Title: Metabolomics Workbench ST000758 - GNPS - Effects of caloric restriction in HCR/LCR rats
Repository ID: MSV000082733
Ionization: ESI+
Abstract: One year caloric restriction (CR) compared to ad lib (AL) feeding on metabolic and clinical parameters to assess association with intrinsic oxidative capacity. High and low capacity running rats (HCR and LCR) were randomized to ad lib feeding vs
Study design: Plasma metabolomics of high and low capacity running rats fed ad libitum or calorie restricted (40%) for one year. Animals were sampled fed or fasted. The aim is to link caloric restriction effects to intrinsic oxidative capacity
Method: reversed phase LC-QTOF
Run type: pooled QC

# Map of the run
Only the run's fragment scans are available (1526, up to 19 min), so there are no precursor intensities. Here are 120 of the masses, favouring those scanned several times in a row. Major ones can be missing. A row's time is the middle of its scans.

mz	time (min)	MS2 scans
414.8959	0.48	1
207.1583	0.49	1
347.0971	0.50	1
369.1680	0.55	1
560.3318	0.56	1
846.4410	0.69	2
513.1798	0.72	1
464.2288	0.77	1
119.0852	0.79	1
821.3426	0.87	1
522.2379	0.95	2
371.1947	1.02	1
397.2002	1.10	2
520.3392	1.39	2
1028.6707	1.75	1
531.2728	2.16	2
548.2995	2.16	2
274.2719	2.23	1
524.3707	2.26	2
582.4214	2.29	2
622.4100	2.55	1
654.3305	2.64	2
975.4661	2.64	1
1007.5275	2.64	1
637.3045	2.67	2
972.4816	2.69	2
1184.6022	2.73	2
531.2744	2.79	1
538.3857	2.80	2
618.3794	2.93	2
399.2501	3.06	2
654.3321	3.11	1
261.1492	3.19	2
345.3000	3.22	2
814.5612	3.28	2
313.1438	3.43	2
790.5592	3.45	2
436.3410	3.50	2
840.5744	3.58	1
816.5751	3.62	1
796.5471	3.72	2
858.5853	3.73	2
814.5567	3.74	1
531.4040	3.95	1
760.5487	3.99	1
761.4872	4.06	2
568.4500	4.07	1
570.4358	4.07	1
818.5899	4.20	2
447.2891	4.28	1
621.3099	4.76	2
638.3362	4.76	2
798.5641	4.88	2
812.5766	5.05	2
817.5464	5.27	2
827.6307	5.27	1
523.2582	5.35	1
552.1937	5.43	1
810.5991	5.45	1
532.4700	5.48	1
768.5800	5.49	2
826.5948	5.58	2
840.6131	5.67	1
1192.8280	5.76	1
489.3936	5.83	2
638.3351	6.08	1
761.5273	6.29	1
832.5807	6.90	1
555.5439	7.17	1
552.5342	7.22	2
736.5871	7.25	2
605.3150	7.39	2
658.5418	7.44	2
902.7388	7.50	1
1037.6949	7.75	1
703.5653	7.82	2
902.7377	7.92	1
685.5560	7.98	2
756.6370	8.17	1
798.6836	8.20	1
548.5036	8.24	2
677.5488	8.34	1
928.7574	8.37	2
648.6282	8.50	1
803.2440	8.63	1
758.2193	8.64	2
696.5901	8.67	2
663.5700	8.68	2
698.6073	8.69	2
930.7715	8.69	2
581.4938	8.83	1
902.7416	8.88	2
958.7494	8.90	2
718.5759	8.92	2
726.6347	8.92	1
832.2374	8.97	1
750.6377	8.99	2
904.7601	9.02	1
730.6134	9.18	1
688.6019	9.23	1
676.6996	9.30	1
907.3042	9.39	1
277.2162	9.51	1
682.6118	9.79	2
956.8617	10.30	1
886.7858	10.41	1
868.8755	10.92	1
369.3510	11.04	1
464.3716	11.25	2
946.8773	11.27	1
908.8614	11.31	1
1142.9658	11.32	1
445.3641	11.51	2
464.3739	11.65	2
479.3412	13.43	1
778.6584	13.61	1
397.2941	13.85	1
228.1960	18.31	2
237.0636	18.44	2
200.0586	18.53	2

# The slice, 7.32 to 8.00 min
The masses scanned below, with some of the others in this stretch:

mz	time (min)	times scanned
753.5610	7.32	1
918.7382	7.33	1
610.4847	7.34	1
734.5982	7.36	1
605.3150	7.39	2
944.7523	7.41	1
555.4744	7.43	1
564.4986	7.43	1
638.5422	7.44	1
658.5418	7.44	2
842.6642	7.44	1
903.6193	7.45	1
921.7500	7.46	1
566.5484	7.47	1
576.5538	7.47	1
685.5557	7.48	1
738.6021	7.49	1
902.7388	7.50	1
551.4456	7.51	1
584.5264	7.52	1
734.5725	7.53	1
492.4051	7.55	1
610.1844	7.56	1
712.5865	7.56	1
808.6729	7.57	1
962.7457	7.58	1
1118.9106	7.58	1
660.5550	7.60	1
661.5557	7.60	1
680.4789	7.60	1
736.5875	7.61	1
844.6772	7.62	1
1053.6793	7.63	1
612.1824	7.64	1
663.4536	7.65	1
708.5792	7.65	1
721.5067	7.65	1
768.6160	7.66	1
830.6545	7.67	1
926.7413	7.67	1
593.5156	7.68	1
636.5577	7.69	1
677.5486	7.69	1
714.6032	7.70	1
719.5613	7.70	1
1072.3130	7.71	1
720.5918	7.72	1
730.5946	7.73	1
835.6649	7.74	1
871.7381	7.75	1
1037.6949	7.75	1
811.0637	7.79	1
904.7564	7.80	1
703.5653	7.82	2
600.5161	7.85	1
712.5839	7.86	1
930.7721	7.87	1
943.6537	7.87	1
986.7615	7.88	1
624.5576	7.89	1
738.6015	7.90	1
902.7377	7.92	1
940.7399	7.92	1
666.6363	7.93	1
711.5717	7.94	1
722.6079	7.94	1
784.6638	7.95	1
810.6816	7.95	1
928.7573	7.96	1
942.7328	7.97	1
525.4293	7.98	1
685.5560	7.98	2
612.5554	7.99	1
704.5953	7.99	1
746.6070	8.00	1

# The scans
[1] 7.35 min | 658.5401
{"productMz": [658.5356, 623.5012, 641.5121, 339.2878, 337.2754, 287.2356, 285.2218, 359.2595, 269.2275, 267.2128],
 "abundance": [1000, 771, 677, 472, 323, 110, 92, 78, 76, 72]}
diacylglycerol; DG 38:6; C41H68O5; [M+NH4]+.
Assigned peaks: 658.5356: precursor | 641.5121: C41H69O5+ (NH3 lost) | 623.5012: C41H67O4+ (H2O + NH3 lost) | 359.2595: C23H35O3+ | 339.2878: C21H39O3+ | 337.2754: C21H37O3+ | 287.2356: C20H31O+ | 285.2218: C20H29O+ | 269.2275: C20H29+ | 267.2128: C20H27+

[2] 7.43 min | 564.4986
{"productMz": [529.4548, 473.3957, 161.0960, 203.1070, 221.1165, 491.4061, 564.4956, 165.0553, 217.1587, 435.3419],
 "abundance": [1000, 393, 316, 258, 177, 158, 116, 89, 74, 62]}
C35H66NO4+; most likely C35H62O4 as [M+NH4]+. No structure assigned.

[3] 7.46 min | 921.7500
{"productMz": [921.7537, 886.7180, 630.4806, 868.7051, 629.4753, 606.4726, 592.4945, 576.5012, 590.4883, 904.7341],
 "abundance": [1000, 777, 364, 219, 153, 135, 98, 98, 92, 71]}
Tentative composition C55H102NO9+. What was isolated is the M+1 isotope of that ion. Estimated probability 0.64.

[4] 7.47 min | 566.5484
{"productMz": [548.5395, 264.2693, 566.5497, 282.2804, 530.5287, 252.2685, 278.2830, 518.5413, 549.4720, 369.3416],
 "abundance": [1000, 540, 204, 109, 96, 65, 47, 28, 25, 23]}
Cer 18:1;O2/18:0, C36H71NO3, [M+H]+; ceramide by its class-specific fragments. Double-bond positions are not determined.
Assigned peaks: 566.5497: precursor | 548.5395: C36H70NO2+ (H2O lost) | 530.5287: C36H68NO+ (2 H2O lost) | 282.2804: C18H36NO+ | 278.2830: C19H36N+ | 264.2693: C18H34N+ | 252.2685: C17H34N+

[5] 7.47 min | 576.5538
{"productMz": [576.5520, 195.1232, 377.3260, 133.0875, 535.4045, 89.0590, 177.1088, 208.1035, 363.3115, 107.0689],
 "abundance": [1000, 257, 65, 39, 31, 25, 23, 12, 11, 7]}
C34H74NO5+; most likely C34H70O5 as [M+NH4]+. No structure assigned. Estimated probability 0.83.
Possible structures for C34H70O5 [M+NH4]+ (probability): 17% CCCCCCCCCCCCCCCCCCCCCCCCCCOCCOCCOCCOCCO (in silico) | 7% CCCCCCCCCCCCCOCCOCCOCCOCCOCCCCCCCCCCCCC | 76% not listed
Assigned peaks: 576.5520: precursor | 377.3260: C21H45O5+ | 363.3115: C20H43O5+ | 195.1232: C8H19O5+

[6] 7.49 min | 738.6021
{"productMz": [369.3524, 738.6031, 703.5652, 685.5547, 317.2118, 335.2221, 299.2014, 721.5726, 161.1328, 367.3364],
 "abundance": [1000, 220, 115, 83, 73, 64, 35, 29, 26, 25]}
[M+NH4]+ of C47H76O5; a weak lead is CCCCCC(O)C=CC1C(O)CC(=O)C1CC=CCCCC(=O)OC1CCC2(C)C(=CCC3C2CCC2(C)C(C(C)CCCC(C)C)CCC32)C1 or something close to it. Estimated probability 0.51.
Possible structures for C47H76O5 [M+NH4]+ (probability): 30% CCCCCC(O)C=CC1C(O)CC(=O)C1CC=CCCCC(=O)OC1CCC2(C)C(=CCC3C2CCC2(C)C(C(C)CCCC(C)C)CCC32)C1 | 70% not listed
Assigned peaks: 738.6031: precursor | 703.5652: C47H75O4+ (H2O + NH3 lost) | 685.5547: C47H73O3+ (2 H2O + NH3 lost) | 369.3524: C27H45+ | 335.2221: C20H31O4+ | 317.2118: C20H29O3+

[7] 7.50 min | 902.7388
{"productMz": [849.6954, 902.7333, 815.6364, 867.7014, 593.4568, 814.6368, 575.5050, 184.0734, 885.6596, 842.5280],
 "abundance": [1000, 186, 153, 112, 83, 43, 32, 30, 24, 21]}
Tentative composition C55H100NO8+. This spectrum alone may not be enough to confirm it. Estimated probability 0.52.
Assigned peaks: 849.6954: C55H93O6+ (2 H2O + NH3 lost) | 815.6364: C50H87O8+ (C5H13N lost)

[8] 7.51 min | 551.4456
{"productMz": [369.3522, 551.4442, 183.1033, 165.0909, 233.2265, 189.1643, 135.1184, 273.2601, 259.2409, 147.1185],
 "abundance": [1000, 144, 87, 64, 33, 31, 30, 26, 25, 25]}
Likely the lipid CE 10:3;O (C37H58O3, [M+H]+). Estimated probability 0.72.
Assigned peaks: 551.4442: precursor | 369.3522: C27H45+ | 165.0909: C10H13O2+

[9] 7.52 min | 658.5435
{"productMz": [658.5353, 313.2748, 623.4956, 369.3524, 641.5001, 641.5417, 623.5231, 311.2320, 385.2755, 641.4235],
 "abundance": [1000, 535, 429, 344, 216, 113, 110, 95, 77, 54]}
No confident formula. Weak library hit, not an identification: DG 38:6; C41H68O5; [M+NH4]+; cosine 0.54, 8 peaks.

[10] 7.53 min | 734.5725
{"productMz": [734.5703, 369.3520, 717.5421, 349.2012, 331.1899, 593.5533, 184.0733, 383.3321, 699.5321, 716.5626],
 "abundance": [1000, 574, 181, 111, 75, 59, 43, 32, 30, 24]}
Formula candidates: C47H76NO5+, score 0.58; C40H81NO8P+, score 0.42. Assuming C47H76NO5+: assigned product ions: 717.5421 C47H73O5+, 716.5626 C47H74NO4+, 699.5321 C47H71O4+, 383.3321 C27H43O+, 369.3520 C27H45+, 349.2012 C20H29O5+, 331.1899 C20H27O4+. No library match.

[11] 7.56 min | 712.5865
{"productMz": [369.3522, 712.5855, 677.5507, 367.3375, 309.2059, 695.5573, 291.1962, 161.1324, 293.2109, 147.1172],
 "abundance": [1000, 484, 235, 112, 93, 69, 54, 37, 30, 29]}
C45H78NO5+; most likely C45H74O5 as [M+NH4]+. No structure assigned. Estimated probability 0.82.
Possible structures for C45H74O5 [M+NH4]+ (probability): 26% CCCCCC(O)C=CC1C(O)CC(O)C1CC=CCC(=O)OC1CCC2(C)C(=CCC3C2CCC2(C)C(C(C)CCCC(C)C)CCC32)C1 | 74% not listed
Assigned peaks: 712.5855: precursor | 695.5573: C45H75O5+ (NH3 lost) | 677.5507: C45H73O4+ (H2O + NH3 lost) | 369.3522: C27H45+ | 367.3375: C27H43+ | 309.2059: C18H29O4+ | 291.1962: C18H27O3+

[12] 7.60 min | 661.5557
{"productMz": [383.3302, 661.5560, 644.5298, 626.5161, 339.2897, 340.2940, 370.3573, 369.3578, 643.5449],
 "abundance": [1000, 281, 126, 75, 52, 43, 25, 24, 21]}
Tentative composition C41H74NO5+.

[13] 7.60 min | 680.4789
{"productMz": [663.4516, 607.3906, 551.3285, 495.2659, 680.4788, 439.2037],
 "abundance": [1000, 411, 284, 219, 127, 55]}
Likely Tris(2,4-di-tert-butylphenyl)phosphate, CC(C)(C)c1ccc(OP(=O)(Oc2ccc(C(C)(C)C)cc2C(C)(C)C)Oc2ccc(C(C)(C)C)cc2C(C)(C)C)c(C(C)(C)C)c1 or a close isomer (C42H63O4P, [M+NH4]+). Estimated probability 0.78. Likely class: Organic phosphoric acids and derivatives.
Possible structures for C42H63O4P [M+NH4]+ (probability): 36% Tris(2,4-di-tert-butylphenyl)phosphate, CC(C)(C)c1ccc(OP(=O)(Oc2ccc(C(C)(C)C)cc2C(C)(C)C)Oc2ccc(C(C)(C)C)cc2C(C)(C)C)c(C(C)(C)C)c1 | 4% tris(3,5-ditert-butylphenyl) phosphate, CC(C)(C)c1cc(OP(=O)(Oc2cc(C(C)(C)C)cc(C(C)(C)C)c2)Oc2cc(C(C)(C)C)cc(C(C)(C)C)c2)cc(C(C)(C)C)c1 | 60% not listed
Assigned peaks: 680.4788: precursor | 663.4516: C42H64O4P+ (NH3 lost) | 607.3906: C38H56O4P+ (C4H11N lost) | 551.3285: C34H48O4P+ | 495.2659: C30H40O4P+ | 439.2037: C26H32O4P+

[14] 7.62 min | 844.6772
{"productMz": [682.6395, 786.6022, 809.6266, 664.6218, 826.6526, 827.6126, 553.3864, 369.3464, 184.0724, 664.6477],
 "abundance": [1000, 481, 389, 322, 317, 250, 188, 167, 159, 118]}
Tentative composition C48H95NO8P+. Estimated probability 0.59.
Assigned peaks: 786.6022: C44H85NO8P+ (C4H10 lost) | 664.6218: C42H82NO4+ | 553.3864: C28H58O8P+ | 184.0724: C5H15NO4P+

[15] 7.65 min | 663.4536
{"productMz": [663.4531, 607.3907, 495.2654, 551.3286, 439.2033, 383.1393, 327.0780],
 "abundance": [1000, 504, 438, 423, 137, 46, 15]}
Elutes with scan 13, and the two masses fit one molecule, C42H63O4P, as [M+NH4]+ there and [M+H]+ here. [M+H]+ of Tris(2,4-di-tert-butylphenyl)phosphate (C42H63O4P); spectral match. CC(C)(C)c1ccc(OP(=O)(Oc2ccc(C(C)(C)C)cc2C(C)(C)C)Oc2ccc(C(C)(C)C)cc2C(C)(C)C)c(C(C)(C)C)c1. Compound class: Organic acids and derivatives > Organic phosphoric acids and derivatives.
Assigned peaks: 663.4531: precursor | 607.3907: C38H56O4P+ (C4H8 lost) | 551.3286: C34H48O4P+ | 495.2654: C30H40O4P+ | 439.2033: C26H32O4P+ | 383.1393: C22H24O4P+

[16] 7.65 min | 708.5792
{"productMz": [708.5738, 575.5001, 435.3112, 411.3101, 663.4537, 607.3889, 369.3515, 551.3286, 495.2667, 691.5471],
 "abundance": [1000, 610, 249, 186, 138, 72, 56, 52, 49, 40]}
C42H78NO7+; most likely C42H74O7 as [M+NH4]+. No structure assigned. Estimated probability 0.96. Likely class: Glycerolipids.
Assigned peaks: 708.5738: precursor | 691.5471: C42H75O7+ (NH3 lost) | 575.5001: C37H67O4+ | 435.3112: C26H43O5+ | 411.3101: C24H43O5+ | 369.3515: C27H45+

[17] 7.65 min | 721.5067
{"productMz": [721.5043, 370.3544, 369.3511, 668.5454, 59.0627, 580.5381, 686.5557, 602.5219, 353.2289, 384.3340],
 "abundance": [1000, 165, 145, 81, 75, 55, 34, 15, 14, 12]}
Tentative composition C44H70N2O4P+. This ion alone may not settle the call.

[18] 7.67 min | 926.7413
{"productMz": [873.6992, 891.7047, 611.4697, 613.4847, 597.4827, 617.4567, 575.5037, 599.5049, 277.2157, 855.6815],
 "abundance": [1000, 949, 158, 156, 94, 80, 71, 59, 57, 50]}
Tentative composition C57H100NO8+.
Assigned peaks: 891.7047: C57H95O7+ (H2O + NH3 lost) | 873.6992: C57H93O6+ (2 H2O + NH3 lost) | 855.6815: C57H91O5+ | 613.4847: C39H65O5+ | 611.4697: C39H63O5+ | 599.5049: C39H67O4+ | 575.5037: C37H67O4+ | 277.2157: C18H29O2+

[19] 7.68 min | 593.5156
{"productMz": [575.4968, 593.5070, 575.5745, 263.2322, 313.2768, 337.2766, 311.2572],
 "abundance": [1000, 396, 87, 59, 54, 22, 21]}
Tentative composition C37H69O5+.

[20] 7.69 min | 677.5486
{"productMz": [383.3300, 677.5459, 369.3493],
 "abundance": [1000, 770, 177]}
Tentative composition C45H73O4+. Estimated probability 0.66.
Assigned peaks: 677.5459: precursor | 383.3300: C27H43O+ | 369.3493: C27H45+

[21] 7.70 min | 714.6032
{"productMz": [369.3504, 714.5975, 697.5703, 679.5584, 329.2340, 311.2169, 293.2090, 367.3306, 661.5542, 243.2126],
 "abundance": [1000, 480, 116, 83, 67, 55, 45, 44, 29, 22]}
A weak lead: CE 18:2;O3, C45H76O5, [M+NH4]+. Estimated probability 0.54.
Assigned peaks: 714.5975: precursor | 369.3504: C27H45+ | 329.2340: C18H33O5+

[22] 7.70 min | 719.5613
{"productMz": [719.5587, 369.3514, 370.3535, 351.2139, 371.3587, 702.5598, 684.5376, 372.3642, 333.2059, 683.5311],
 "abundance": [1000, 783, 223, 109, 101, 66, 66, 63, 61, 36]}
Appears at about the same time as scan 21, and the two masses fit one molecule, C45H76O5, as [M+NH4]+ there and [M+Na]+ here. Going by this scan only: Tentative composition C47H75O5+. This ion alone may not settle the call. Estimated probability 0.78.
Assigned peaks: 719.5587: precursor | 369.3514: C27H45+ | 333.2059: C20H29O4+

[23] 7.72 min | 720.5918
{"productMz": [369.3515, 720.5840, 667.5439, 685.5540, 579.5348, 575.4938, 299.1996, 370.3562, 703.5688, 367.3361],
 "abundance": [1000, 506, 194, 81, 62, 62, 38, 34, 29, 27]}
Formula candidates: C47H78NO4+, score 0.65; C40H83NO7P+, score 0.33. Assuming C47H78NO4+: fragment formulas: 685.5540 C47H73O3+, 667.5439 C47H71O2+, 579.5348 C37H71O4+, 369.3515 C27H45+. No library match.

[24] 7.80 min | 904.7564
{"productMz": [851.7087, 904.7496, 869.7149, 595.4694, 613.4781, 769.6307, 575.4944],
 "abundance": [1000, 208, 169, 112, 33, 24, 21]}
Tentative composition C55H102NO8+.
Assigned peaks: 851.7087: C55H95O6+ (2 H2O + NH3 lost)

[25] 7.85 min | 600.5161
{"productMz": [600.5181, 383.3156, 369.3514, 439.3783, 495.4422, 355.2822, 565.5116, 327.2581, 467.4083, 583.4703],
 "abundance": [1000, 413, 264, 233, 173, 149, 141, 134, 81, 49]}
Tentative composition C35H70NO6+. Estimated probability 0.87. Likely class: Glycerolipids.
Assigned peaks: 600.5181: precursor | 495.4422: C31H59O4+ | 467.4083: C29H55O4+ | 439.3783: C27H51O4+ | 383.3156: C23H43O4+ | 355.2822: C21H39O4+ | 327.2581: C22H33NO+•

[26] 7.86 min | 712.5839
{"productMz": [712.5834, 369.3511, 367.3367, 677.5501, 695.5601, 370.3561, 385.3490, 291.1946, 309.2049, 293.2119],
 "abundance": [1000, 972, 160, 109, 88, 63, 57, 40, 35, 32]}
C45H78NO5+; most likely C45H74O5 as [M+NH4]+. No structure assigned. Estimated probability 0.82. Likely class: Steroids and steroid derivatives.
Possible structures for C45H74O5 [M+NH4]+ (probability): 26% CCCCCC(O)C=CC1C(O)CC(O)C1CC=CCC(=O)OC1CCC2(C)C(=CCC3C2CCC2(C)C(C(C)CCCC(C)C)CCC32)C1 | 74% not listed
Assigned peaks: 712.5834: precursor | 695.5601: C45H75O5+ (NH3 lost) | 677.5501: C45H73O4+ (H2O + NH3 lost) | 385.3490: C27H45O+ | 369.3511: C27H45+ | 367.3367: C27H43+ | 291.1946: C18H27O3+

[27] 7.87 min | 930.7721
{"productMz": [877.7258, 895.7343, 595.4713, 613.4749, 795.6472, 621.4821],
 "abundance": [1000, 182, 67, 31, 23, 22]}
Tentative composition C57H104NO8+.
Assigned peaks: 895.7343: C57H99O7+ (H2O + NH3 lost) | 877.7258: C57H97O6+ (2 H2O + NH3 lost)

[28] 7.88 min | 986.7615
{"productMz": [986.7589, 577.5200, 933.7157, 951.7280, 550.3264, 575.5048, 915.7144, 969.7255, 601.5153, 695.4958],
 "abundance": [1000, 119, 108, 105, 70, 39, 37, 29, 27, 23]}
Tentative composition C59H105NO8P+. This scan alone may not settle the call. Estimated probability 0.64.
Assigned peaks: 986.7589: precursor | 969.7255: C59H102O8P+ (NH3 lost) | 933.7157: C59H98O6P+ (2 H2O + NH3 lost) | 915.7144: C56H100O7P+ (C3H5NO lost) | 577.5200: C37H69O4+ | 575.5048: C37H67O4+ | 550.3264: C30H49NO6P+

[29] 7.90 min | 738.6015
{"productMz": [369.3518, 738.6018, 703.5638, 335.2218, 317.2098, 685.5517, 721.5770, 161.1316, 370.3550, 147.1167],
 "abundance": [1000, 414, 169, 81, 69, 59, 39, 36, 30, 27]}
[M+NH4]+ of C47H76O5; a weak lead is CCCCCC(O)C=CC1C(O)CC(=O)C1CC=CCCCC(=O)OC1CCC2(C)C(=CCC3C2CCC2(C)C(C(C)CCCC(C)C)CCC32)C1 or something close to it. Estimated probability 0.51. Likely class: Steroids and steroid derivatives.
Possible structures for C47H76O5 [M+NH4]+ (probability): 30% CCCCCC(O)C=CC1C(O)CC(=O)C1CC=CCCCC(=O)OC1CCC2(C)C(=CCC3C2CCC2(C)C(C(C)CCCC(C)C)CCC32)C1 | 70% not listed
Assigned peaks: 738.6018: precursor | 703.5638: C47H75O4+ (H2O + NH3 lost) | 685.5517: C47H73O3+ (2 H2O + NH3 lost) | 369.3518: C27H45+ | 335.2218: C20H31O4+ | 317.2098: C20H29O3+

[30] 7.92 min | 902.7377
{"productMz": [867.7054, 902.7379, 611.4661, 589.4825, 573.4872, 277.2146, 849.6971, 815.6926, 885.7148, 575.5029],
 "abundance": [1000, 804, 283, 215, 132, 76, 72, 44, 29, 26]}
Tentative composition C55H100NO8+.
Assigned peaks: 902.7379: precursor | 867.7054: C55H95O7+ (H2O + NH3 lost) | 849.6971: C55H93O6+ (2 H2O + NH3 lost) | 589.4825: C37H65O5+ | 573.4872: C37H65O4+ | 277.2146: C18H29O2+

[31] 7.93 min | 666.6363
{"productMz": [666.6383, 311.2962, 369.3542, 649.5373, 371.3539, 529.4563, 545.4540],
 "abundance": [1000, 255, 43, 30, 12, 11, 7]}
Tentative composition C42H84NO4+. Estimated probability 0.71.
Assigned peaks: 666.6383: precursor | 371.3539: C23H47O3+ | 311.2962: C20H39O2+

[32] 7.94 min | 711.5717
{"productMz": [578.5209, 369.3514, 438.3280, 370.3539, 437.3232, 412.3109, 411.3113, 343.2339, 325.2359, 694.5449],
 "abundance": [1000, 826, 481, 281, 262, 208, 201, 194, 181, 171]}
Precursor loses NH3 to 694.5449. No confident formula. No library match.

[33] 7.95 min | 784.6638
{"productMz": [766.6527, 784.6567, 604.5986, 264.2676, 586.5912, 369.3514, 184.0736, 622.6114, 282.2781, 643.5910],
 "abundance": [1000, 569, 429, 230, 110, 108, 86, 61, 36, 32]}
Ion C46H90NO8+; neutral C46H89NO8, RDBE 3; structure open.
Assigned peaks: 766.6527: C46H88NO7+ (H2O lost) | 622.6114: C40H80NO3+ | 604.5986: C44H76+• | 586.5912: C40H76NO+ | 369.3514: C27H45+ | 264.2676: C18H34N+

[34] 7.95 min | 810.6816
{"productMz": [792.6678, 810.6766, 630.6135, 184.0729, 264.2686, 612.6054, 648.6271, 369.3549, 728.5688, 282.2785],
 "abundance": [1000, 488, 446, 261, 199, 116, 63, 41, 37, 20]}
A weak lead: HexCer 42:2;O2, C48H91NO8, [M+H]+. Estimated probability 0.55.
Assigned peaks: 810.6766: precursor | 792.6678: C48H90NO7+ (H2O lost) | 648.6271: C42H82NO3+ | 630.6135: C46H78+• | 264.2686: C18H34N+

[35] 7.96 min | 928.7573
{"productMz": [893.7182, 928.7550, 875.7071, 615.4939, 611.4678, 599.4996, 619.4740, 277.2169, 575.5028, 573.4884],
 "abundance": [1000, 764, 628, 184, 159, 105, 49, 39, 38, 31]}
Tentative composition C57H102NO8+.
Assigned peaks: 928.7550: precursor | 893.7182: C57H97O7+ (H2O + NH3 lost) | 875.7071: C57H95O6+ (2 H2O + NH3 lost) | 611.4678: C39H63O5+ | 599.4996: C39H67O4+

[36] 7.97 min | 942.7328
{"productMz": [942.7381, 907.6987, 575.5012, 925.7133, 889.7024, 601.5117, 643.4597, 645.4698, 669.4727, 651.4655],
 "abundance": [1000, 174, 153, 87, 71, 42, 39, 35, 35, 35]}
Precursor loses NH3 to 925.7133, H2O + NH3 to 907.6987. No confident formula. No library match.

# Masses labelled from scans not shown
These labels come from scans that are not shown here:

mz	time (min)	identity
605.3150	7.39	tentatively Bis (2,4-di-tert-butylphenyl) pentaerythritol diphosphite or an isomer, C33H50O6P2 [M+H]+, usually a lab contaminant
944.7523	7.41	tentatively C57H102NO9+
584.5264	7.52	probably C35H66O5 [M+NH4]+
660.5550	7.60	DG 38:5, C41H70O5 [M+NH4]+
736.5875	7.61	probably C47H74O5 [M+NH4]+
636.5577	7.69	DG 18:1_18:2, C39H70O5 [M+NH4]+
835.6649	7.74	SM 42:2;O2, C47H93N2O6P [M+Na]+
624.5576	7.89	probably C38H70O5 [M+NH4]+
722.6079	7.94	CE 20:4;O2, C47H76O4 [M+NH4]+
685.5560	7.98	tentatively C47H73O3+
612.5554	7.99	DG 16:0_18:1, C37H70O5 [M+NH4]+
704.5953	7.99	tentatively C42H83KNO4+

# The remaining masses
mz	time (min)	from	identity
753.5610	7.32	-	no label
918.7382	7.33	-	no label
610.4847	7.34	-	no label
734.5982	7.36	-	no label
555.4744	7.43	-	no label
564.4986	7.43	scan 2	probably C35H62O4 [M+NH4]+
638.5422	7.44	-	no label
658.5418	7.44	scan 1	DG 38:6, C41H68O5 [M+NH4]+
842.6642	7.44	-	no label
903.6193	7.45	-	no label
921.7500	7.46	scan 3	perhaps an isotope peak of C55H102NO9+
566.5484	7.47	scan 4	Cer 18:1;O2/18:0, C36H71NO3 [M+H]+
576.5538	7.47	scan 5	probably C34H70O5 [M+NH4]+
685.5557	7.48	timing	probably [M+H-2H2O]+ of the molecule that gives 738.6021 (C47H76O5)
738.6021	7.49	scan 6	tentatively CCCCCC(O)C=CC1C(O)CC(=O)C1CC=CCCCC(=O)OC1CCC2(C)C(=CCC3C2CCC2(C)C(C(C)CCCC(C)C)CCC32)C1 or an isomer, C47H76O5 [M+NH4]+
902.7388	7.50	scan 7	tentatively C55H100NO8+
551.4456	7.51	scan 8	likely CE 10:3;O, C37H58O3 [M+H]+
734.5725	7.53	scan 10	no label
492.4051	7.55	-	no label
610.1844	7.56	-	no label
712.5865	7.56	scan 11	probably C45H74O5 [M+NH4]+
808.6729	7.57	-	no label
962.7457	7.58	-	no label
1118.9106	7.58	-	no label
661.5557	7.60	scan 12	perhaps an isotope peak of C41H74NO5+
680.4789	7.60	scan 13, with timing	probably [M+NH4]+ of the molecule that gives 663.4536 (putatively Tris(2,4-di-tert-butylphenyl)phosphate), usually a lab contaminant
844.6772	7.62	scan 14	tentatively C48H95NO8P+
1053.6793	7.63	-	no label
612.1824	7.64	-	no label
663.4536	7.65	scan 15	putatively Tris(2,4-di-tert-butylphenyl)phosphate, C42H63O4P [M+H]+, usually a lab contaminant
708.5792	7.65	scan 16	probably C42H74O7 [M+NH4]+
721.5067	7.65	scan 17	tentatively C44H70N2O4P+
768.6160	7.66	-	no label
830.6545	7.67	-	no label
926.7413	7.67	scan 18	tentatively C57H100NO8+
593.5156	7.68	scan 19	tentatively C37H69O5+
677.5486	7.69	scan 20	tentatively C45H73O4+
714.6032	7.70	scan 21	tentatively CE 18:2;O3, C45H76O5 [M+NH4]+
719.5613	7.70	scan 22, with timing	tentatively C47H75O5+, though it may just be [M+Na]+ of the molecule that gives 714.6032 (tentatively CE 18:2;O3)
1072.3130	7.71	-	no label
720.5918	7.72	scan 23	no label
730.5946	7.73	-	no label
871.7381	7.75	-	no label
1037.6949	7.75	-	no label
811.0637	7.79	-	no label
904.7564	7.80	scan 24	tentatively C55H102NO8+
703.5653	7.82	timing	probably [M+H-H2O]+ of the molecule that gives 738.6015 (C47H76O5)
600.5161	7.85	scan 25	tentatively C35H70NO6+
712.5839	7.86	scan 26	probably C45H74O5 [M+NH4]+
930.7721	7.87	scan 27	tentatively C57H104NO8+
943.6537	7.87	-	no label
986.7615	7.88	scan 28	tentatively C59H105NO8P+
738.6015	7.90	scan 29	tentatively CCCCCC(O)C=CC1C(O)CC(=O)C1CC=CCCCC(=O)OC1CCC2(C)C(=CCC3C2CCC2(C)C(C(C)CCCC(C)C)CCC32)C1 or an isomer, C47H76O5 [M+NH4]+
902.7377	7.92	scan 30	tentatively C55H100NO8+
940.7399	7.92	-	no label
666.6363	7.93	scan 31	tentatively C42H84NO4+
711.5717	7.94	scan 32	no label
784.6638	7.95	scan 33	C46H90NO8+
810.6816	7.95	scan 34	tentatively HexCer 42:2;O2, C48H91NO8 [M+H]+
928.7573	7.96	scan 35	tentatively C57H102NO8+
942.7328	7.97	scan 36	no label
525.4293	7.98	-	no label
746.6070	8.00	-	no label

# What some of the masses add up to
- At 7.49 min, 2 masses probably come from one molecule, tentatively CCCCCC(O)C=CC1C(O)CC(=O)C1CC=CCCCC(=O)OC1CCC2(C)C(=CCC3C2CCC2(C)C(C(C)CCCC(C)C)CCC32)C1 or an isomer (C47H76O5): 738.6021 [M+NH4]+ and 685.5557 [M+H-2H2O]+.
- At 7.65 min, 2 masses probably come from one molecule, putatively Tris(2,4-di-tert-butylphenyl)phosphate (C42H63O4P), usually a lab contaminant: 663.4536 [M+H]+ and 680.4789 [M+NH4]+.
- At 7.90 min, 2 masses probably come from one molecule, tentatively CCCCCC(O)C=CC1C(O)CC(=O)C1CC=CCCCC(=O)OC1CCC2(C)C(=CCC3C2CCC2(C)C(C(C)CCCC(C)C)CCC32)C1 or an isomer (C47H76O5): 738.6015 [M+NH4]+ and 703.5653 [M+H-H2O]+.